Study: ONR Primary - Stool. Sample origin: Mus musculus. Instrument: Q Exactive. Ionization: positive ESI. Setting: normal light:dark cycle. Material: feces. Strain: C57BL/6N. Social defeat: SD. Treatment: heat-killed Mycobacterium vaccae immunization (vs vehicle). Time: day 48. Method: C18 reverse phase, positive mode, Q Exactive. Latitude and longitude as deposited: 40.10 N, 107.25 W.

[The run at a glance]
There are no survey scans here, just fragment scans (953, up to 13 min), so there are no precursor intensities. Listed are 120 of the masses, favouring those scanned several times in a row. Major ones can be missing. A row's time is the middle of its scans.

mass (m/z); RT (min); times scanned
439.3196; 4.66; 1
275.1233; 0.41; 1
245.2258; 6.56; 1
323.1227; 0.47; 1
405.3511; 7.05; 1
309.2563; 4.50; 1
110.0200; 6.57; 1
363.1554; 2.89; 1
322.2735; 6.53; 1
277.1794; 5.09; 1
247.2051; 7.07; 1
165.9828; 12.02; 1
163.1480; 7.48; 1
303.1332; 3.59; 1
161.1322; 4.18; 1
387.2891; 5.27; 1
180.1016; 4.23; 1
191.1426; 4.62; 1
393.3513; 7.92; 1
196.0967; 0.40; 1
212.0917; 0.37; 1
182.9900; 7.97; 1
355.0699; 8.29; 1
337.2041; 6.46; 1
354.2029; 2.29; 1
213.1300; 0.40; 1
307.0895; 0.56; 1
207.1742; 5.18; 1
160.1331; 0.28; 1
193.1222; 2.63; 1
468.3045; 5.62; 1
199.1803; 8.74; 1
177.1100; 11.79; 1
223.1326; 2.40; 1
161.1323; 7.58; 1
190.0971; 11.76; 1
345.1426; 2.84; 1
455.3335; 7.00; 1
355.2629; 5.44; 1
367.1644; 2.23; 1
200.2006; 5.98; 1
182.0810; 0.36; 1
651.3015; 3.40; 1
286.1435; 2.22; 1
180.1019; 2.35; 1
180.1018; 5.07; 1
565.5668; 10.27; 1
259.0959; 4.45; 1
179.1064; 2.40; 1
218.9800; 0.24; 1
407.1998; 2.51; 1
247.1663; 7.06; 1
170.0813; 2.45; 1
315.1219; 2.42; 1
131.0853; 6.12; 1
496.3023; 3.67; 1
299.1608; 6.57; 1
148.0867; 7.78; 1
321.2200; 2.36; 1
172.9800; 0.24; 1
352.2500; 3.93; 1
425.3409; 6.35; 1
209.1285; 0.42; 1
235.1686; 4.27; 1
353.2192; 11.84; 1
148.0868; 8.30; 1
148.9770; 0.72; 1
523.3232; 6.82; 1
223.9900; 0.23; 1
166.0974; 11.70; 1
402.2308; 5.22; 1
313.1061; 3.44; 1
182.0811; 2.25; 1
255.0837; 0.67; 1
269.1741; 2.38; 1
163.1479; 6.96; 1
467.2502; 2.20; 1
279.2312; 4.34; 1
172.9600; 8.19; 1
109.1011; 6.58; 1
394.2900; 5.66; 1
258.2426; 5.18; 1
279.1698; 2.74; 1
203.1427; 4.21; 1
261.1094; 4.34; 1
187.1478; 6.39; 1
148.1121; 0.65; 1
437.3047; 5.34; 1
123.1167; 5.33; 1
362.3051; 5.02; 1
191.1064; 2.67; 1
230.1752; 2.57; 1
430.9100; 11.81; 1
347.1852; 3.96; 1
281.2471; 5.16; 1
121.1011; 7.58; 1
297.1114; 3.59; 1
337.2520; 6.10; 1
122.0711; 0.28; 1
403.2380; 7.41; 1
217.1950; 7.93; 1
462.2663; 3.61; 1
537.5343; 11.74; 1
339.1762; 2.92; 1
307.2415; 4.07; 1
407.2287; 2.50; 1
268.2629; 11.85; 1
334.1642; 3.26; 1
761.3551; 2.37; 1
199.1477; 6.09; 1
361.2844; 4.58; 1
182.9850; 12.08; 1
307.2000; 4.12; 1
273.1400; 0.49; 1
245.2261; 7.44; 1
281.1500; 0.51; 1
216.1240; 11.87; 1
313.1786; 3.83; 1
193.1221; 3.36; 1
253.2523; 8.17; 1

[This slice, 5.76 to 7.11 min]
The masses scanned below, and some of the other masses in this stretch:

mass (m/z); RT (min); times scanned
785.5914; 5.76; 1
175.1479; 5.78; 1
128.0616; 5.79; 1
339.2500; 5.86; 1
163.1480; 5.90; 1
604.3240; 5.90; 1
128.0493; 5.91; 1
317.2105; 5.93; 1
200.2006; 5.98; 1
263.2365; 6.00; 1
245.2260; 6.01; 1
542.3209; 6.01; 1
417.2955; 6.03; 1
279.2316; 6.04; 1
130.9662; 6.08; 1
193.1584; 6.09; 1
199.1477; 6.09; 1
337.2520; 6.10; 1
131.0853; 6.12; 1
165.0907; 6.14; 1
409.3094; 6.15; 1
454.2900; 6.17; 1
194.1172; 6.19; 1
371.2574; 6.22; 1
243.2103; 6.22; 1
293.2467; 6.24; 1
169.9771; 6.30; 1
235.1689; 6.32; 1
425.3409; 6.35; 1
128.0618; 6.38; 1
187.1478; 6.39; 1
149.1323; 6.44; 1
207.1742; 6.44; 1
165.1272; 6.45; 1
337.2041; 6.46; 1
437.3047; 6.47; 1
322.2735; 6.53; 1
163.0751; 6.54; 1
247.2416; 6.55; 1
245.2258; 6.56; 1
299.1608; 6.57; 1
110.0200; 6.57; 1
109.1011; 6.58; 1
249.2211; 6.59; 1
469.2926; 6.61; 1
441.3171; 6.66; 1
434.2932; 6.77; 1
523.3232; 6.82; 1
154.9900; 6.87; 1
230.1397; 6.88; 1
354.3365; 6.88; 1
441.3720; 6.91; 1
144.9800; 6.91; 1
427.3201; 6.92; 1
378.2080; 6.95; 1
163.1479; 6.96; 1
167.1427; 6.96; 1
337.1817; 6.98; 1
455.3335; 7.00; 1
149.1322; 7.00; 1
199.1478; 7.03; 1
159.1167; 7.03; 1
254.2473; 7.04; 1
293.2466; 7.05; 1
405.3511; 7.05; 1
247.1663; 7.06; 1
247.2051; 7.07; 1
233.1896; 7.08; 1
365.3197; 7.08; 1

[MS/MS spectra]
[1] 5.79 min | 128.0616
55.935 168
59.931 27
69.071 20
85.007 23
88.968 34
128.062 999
Reads as inorganic or metal-containing ion. A better scan would help confirm this.

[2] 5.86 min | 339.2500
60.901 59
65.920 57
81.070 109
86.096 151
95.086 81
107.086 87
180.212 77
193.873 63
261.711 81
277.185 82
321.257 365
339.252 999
Small ions: 107.086 C8H11+, 95.086 C7H11+, 86.096 C5H12N+, 81.070 C6H9+. Often a marker: 86.096 (leucine or isoleucine immonium); isomers are possible. No formula scored well. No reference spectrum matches.

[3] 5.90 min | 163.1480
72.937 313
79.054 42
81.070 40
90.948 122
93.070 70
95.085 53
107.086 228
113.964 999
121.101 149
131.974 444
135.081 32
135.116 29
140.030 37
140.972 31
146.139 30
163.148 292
Ion formula C12H19+; adduct and structure open. A better scan would help confirm this. Much of the strong signal is not assigned to this ion.

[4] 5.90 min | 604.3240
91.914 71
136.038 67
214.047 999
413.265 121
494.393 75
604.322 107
C34H47NNaO7+; most likely C34H47NO7 as [M+Na]+. No structure assigned. Likely class: Steroids and steroid derivatives.
Peaks: 136.038 C5H7NNaO2+; 214.047 C10H9NNaO3+; 413.265 C24H38NaO4+; 604.322 C34H47NNaO7+ precursor
Chance of each structure for C34H47NO7 [M+Na]+: CC(CCC(=O)O)C1CCC2C3C(O)CC4CC(OC(=O)CC5C(=O)Nc6ccccc65)CCC4(C)C3CC(O)C12C (in silico), p=0.14; other, p=0.86

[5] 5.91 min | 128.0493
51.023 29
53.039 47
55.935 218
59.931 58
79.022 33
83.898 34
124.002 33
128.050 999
Tentative composition C9H6N+. Another ion of the same compound would help confirm this.

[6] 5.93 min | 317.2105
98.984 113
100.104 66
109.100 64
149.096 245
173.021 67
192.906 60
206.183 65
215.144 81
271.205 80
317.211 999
Ion formula C20H29O3+; adduct and structure open.

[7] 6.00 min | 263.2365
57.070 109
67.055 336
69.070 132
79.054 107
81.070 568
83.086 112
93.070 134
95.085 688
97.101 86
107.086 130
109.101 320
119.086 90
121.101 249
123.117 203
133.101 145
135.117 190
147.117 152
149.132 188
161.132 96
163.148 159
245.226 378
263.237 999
Ion formula C18H31O+; adduct and structure open. Likely class: Fatty Acyls.
Peaks: 57.070 C4H9+; 67.055 C5H7+; 69.070 C5H9+; 79.054 C6H7+; 81.070 C6H9+; 83.086 C6H11+; 93.070 C7H9+; 95.085 C7H11+; 97.101 C7H13+; 107.086 C8H11+; 109.101 C8H13+; 119.086 C9H11+; 121.101 C9H13+; 123.117 C9H15+; 133.101 C10H13+; 135.117 C10H15+; 147.117 C11H15+; 149.132 C11H17+; 161.132 C12H17+; 163.148 C12H19+; 245.226 C18H29+ (H2O lost); 263.237 C18H31O+ precursor

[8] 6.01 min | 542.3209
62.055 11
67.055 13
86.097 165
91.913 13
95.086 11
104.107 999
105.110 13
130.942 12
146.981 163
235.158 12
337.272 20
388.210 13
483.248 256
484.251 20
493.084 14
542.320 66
C26H50NNaO7P+; most likely C26H50NO7P as [M+Na]+. No structure assigned. Likely class: Glycerophospholipids.
Peaks: 86.097 C5H12N+; 104.107 C5H14NO+; 146.981 C2H5NaO4P+; 483.248 C23H41NaO7P+ (C3H9N lost); 542.320 C26H50NNaO7P+ precursor

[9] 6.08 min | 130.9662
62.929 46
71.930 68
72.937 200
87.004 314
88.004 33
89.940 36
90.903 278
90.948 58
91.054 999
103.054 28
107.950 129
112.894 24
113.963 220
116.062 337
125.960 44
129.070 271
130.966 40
Reads as inorganic or metal-containing ion.

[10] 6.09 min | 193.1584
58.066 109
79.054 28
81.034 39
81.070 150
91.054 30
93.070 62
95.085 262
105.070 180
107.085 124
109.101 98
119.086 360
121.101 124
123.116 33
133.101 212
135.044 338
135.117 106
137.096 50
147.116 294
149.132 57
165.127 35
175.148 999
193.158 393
C13H21O+; most likely C13H20O as [M+H]+. No structure assigned.
Peaks: 81.070 C6H9+; 93.070 C7H9+; 95.085 C7H11+ (C6H10O lost); 105.070 C8H9+ (C5H12O lost); 107.085 C8H11+ (C5H10O lost); 109.101 C8H13+ (C5H8O lost); 119.086 C9H11+ (C4H10O lost); 121.101 C9H13+ (C4H8O lost); 133.101 C10H13+ (C3H8O lost); 135.117 C10H15+ (C3H6O lost); 137.096 C9H13O+ (C4H8 lost); 147.116 C11H15+ (C2H6O lost); 149.132 C11H17+ (C2H4O lost); 175.148 C13H19+ (H2O lost); 193.158 C13H21O+ precursor

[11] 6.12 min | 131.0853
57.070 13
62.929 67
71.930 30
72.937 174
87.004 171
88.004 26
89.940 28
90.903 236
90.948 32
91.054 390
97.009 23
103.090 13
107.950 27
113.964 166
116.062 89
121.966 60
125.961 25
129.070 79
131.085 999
Tentative composition C10H11+.

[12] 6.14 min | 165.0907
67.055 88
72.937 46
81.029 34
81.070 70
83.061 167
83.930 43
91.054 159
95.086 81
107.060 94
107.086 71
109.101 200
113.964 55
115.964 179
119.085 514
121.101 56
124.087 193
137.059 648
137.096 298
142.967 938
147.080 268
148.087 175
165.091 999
C10H13O2+; most likely C10H12O2 as [M+H]+. No structure assigned.
Peaks: 67.055 C5H7+ (C5H6O2 lost); 81.070 C6H9+ (C4H4O2 lost); 91.054 C7H7+ (C3H6O2 lost); 95.086 C7H11+ (C3H2O2 lost); 107.086 C8H11+ (C2H2O2 lost); 109.101 C8H13+ (C2O2 lost); 119.085 C9H11+ (CH2O2 lost); 121.101 C9H13+ (CO2 lost); 137.059 C8H9O2+ (C2H4 lost); 137.096 C9H13O+ (CO lost); 147.080 C10H11O+ (H2O lost); 165.091 C10H13O2+ precursor
Chance of each structure for C10H12O2 [M+H]+: Thymoquinone, CC1=CC(=O)C(C(C)C)=CC1=O, p=0.26; 3-methyl-6-propan-2-ylcyclohexa-3,5-diene-1,2-dione, CC1=CC=C(C(C)C)C(=O)C1=O, p=0.09; 2-methyl-6-propan-2-ylcyclohexa-2,5-diene-1,4-dione, CC1=CC(=O)C=C(C(C)C)C1=O, p=0.07; 2-ethylidene-4-propan-2-ylcyclopent-4-ene-1,3-dione, CC=C1C(=O)C=C(C(C)C)C1=O, p=0.05; 2,6-dimethyl-2,3-dihydro-1-benzofuran-4-ol, Cc1cc(O)c2c(c1)OC(C)C2, p=0.04; other, p=0.49

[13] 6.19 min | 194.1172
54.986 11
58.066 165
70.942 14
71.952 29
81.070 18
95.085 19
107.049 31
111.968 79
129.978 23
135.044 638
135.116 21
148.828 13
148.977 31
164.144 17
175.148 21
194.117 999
Tentatively (4-carboxyphenyl)methyl-trimethylazanium, C[N+](C)(C)Cc1ccc(C(=O)O)cc1 (C11H16NO2, [M]+).
Peaks: 58.066 C3H8N+; 107.049 C7H7O+ (C4H9NO lost); 135.044 C8H7O2+ (C3H9N lost); 194.117 C11H16NO2+ precursor
Chance of each structure for C11H16NO2 [M]+: (4-carboxyphenyl)methyl-trimethylazanium, C[N+](C)(C)Cc1ccc(C(=O)O)cc1, p=0.57; (3-carboxyphenyl)methyl-trimethylazanium, C[N+](C)(C)Cc1cccc(C(=O)O)c1, p=0.06; other, p=0.37

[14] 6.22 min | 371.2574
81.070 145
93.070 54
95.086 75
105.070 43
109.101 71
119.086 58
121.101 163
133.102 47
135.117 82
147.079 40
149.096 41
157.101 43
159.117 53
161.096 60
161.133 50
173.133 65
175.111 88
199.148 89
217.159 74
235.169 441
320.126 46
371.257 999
C24H35O3+; most likely C24H34O3 as [M+H]+. No structure assigned.
Peaks: 81.070 C6H9+; 93.070 C7H9+; 95.086 C7H11+; 105.070 C8H9+; 109.101 C8H13+; 119.086 C9H11+; 121.101 C9H13+; 133.102 C10H13+; 135.117 C10H15+; 149.096 C10H13O+; 157.101 C12H13+; 159.117 C12H15+; 161.096 C11H13O+; 161.133 C12H17+; 173.133 C13H17+; 175.111 C12H15O+; 199.148 C15H19+; 217.159 C15H21O+; 235.169 C15H23O2+; 371.257 C24H35O3+ precursor

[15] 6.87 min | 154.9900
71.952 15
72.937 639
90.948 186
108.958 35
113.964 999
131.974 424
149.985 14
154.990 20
Reads as inorganic or metal-containing ion.

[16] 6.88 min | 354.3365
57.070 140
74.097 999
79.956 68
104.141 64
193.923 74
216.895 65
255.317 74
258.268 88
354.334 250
Ion formula C22H44NO2+; adduct and structure open.
Peaks: 57.070 C4H9+; 74.097 C4H12N+; 354.334 C22H44NO2+ precursor
Chance of each structure for C22H44NO2 [M]+: ethyl-dimethyl-(2-prop-2-enoyloxypentadecan-2-yl)azanium, C=CC(=O)OC(C)(CCCCCCCCCCCCC)[N+](C)(C)CC, p=0.09; other, p=0.91

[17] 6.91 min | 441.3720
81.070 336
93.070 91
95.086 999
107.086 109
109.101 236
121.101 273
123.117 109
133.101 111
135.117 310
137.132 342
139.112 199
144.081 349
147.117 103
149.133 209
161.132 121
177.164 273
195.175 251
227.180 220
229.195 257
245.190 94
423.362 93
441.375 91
C30H49O2+; most likely C30H48O2 as [M+H]+. No structure assigned. Likely class: Prenol lipids.
Peaks: 81.070 C6H9+; 93.070 C7H9+; 95.086 C7H11+; 107.086 C8H11+; 109.101 C8H13+; 121.101 C9H13+; 123.117 C9H15+; 133.101 C10H13+; 135.117 C10H15+; 137.132 C10H17+; 139.112 C9H15O+; 147.117 C11H15+; 149.133 C11H17+; 161.132 C12H17+; 177.164 C13H21+; 195.175 C13H23O+; 227.180 C17H23+; 229.195 C17H25+; 245.190 C17H25O+; 423.362 C30H47O+ (H2O lost); 441.375 C30H49O2+ precursor
Chance of each structure: Soyaspongenol C, CC1(C)C=CC2(C)CCC3(C)C(=CCC4C5(C)CCC(O)C(C)(CO)C5CCC43C)C2C1 as [M+H]+, p=0.20; soyasapogenol B, CC1(C)CC(O)C2(C)CCC3(C)C(=CCC4C5(C)CCC(O)C(C)(CO)C5CCC43C)C2C1 as [M+H-H2O]+, p=0.08; CC1C(=O)CCC2C1(C)CCC1C2(C)CCC2(C)C3CC(C)(CO)CCC3(CO)CCC12C as [M+H-H2O]+, p=0.03; other, p=0.69

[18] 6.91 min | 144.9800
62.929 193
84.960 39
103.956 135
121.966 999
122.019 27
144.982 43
Reads as inorganic or metal-containing ion. A better scan would help confirm this.

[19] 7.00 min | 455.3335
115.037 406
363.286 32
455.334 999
C24H48NaO6+; most likely C24H48O6 as [M+Na]+. No structure assigned.
Peaks: 115.037 C3H8NaO3+; 363.286 C21H40NaO3+ (C3H8O3 lost); 455.334 C24H48NaO6+ precursor

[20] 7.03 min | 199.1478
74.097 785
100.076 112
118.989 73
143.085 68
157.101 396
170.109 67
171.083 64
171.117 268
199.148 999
Ion formula C15H19+; adduct and structure open.

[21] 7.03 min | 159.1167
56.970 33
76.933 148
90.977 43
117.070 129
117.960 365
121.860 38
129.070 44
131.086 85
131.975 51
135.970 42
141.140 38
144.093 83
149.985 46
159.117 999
Ion formula C12H15+; adduct and structure open. A better scan would help confirm this.

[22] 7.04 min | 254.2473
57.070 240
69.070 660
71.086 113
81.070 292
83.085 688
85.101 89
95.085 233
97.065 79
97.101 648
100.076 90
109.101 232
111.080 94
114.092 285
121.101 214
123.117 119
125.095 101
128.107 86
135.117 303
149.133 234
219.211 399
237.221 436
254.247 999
C16H32NO+; most likely C16H31NO as [M+H]+. No structure assigned. Likely class: Fatty Acyls.
Peaks: 57.070 C4H9+; 69.070 C5H9+; 71.086 C5H11+; 81.070 C6H9+; 83.085 C6H11+; 85.101 C6H13+; 95.085 C7H11+; 97.065 C6H9O+; 97.101 C7H13+; 100.076 C5H10NO+; 109.101 C8H13+; 111.080 C7H11O+; 114.092 C6H12NO+; 121.101 C9H13+; 123.117 C9H15+; 125.095 C8H13O+; 128.107 C7H14NO+; 135.117 C10H15+; 219.211 C16H27+ (H2O + NH3 lost); 237.221 C16H29O+ (NH3 lost); 254.247 C16H32NO+ precursor

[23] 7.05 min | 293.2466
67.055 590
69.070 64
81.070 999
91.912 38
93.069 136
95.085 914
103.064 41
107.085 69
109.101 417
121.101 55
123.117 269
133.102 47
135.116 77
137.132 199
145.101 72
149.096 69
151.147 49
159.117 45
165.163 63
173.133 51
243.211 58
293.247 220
Likely the lipid FA 18:3 methyl ester (C19H32O2, [M+H]+).
Peaks: 67.055 C5H7+; 69.070 C5H9+; 81.070 C6H9+; 93.069 C7H9+; 95.085 C7H11+; 107.085 C8H11+; 109.101 C8H13+; 121.101 C9H13+; 123.117 C9H15+; 133.102 C10H13+; 135.116 C10H15+; 137.132 C10H17+; 145.101 C11H13+; 149.096 C10H13O+; 151.147 C11H19+; 159.117 C12H15+; 243.211 C18H27+; 293.247 C19H33O2+ precursor

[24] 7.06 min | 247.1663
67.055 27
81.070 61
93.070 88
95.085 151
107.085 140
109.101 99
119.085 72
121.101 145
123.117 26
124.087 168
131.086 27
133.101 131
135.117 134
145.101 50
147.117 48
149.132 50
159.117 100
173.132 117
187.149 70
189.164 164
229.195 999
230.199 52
Ion formula C12H19N6+; adduct and structure open. A better scan would help confirm this. Much of the strong signal is not assigned to this ion.

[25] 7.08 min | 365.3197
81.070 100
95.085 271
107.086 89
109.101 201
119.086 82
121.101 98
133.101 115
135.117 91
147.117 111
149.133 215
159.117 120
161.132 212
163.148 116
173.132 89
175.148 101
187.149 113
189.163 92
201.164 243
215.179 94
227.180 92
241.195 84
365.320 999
Tentative composition C27H41+.
Peaks: 81.070 C6H9+; 95.085 C7H11+; 107.086 C8H11+; 109.101 C8H13+; 119.086 C9H11+; 121.101 C9H13+; 133.101 C10H13+; 135.117 C10H15+; 147.117 C11H15+; 149.133 C11H17+; 159.117 C12H15+; 161.132 C12H17+; 163.148 C12H19+; 173.132 C13H17+; 175.148 C13H19+; 187.149 C14H19+; 189.163 C14H21+; 201.164 C15H21+; 215.179 C16H23+; 227.180 C17H23+; 241.195 C18H25+; 365.320 C27H41+ precursor

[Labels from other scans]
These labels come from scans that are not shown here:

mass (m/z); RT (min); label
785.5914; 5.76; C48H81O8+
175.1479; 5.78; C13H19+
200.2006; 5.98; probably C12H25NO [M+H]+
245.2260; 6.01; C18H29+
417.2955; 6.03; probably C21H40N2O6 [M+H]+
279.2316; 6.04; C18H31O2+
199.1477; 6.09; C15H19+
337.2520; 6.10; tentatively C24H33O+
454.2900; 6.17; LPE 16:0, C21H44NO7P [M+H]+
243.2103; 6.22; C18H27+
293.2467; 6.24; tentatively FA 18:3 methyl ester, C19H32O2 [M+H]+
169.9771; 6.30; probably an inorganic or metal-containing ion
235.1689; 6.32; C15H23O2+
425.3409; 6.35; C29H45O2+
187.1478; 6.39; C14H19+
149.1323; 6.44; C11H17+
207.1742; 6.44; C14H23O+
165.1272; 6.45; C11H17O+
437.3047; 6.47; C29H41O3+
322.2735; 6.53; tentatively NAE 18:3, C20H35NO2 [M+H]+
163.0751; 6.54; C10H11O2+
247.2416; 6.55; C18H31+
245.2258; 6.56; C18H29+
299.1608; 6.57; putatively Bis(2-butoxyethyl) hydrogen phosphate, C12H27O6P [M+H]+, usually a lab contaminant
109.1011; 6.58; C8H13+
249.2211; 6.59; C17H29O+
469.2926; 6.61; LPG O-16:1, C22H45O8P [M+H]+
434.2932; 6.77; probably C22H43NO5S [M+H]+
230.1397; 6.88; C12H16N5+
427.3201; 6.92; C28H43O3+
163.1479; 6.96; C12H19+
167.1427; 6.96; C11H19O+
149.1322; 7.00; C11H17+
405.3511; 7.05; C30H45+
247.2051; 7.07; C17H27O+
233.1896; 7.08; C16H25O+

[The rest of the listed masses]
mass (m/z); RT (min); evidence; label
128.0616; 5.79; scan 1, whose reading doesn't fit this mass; not assigned
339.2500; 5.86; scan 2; not assigned
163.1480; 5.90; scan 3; probably C12H19+ (the spectrum may be mixed)
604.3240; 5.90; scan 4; probably C34H47NO7 [M+Na]+
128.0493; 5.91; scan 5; tentatively C9H6N+
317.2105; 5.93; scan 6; probably C20H29O3+
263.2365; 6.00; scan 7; C18H31O+
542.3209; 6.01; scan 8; probably C26H50NO7P [M+Na]+
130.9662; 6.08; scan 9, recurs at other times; probably an inorganic or metal-containing ion (perhaps background, or a peak's tail)
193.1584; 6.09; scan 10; probably C13H20O [M+H]+
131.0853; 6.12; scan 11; tentatively C10H11+
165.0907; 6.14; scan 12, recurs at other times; probably C10H12O2 [M+H]+ (perhaps background, or a peak's tail)
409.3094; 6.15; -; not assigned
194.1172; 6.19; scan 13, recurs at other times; tentatively (4-carboxyphenyl)methyl-trimethylazanium, C11H16NO2 [M]+, usually a lab contaminant (perhaps background, or a peak's tail)
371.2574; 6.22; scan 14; probably C24H34O3 [M+H]+
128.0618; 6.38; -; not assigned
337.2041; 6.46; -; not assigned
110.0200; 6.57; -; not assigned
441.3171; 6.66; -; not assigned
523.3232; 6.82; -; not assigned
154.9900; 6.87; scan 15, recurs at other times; probably an inorganic or metal-containing ion (perhaps background, or a peak's tail)
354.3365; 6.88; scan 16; C22H44NO2+
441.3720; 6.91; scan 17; probably C30H48O2 [M+H]+
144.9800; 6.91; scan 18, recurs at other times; probably an inorganic or metal-containing ion (perhaps background, or a peak's tail)
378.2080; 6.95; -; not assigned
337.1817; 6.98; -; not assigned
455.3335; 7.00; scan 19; probably C24H48O6 [M+Na]+
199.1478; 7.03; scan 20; probably C15H19+
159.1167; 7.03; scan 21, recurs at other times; probably C12H15+ (perhaps background, or a peak's tail)
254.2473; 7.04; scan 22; probably C16H31NO [M+H]+
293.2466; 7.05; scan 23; likely FA 18:3 methyl ester, C19H32O2 [M+H]+
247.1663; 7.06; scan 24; probably C12H19N6+ (the spectrum may be mixed)
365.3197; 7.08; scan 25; tentatively C27H41+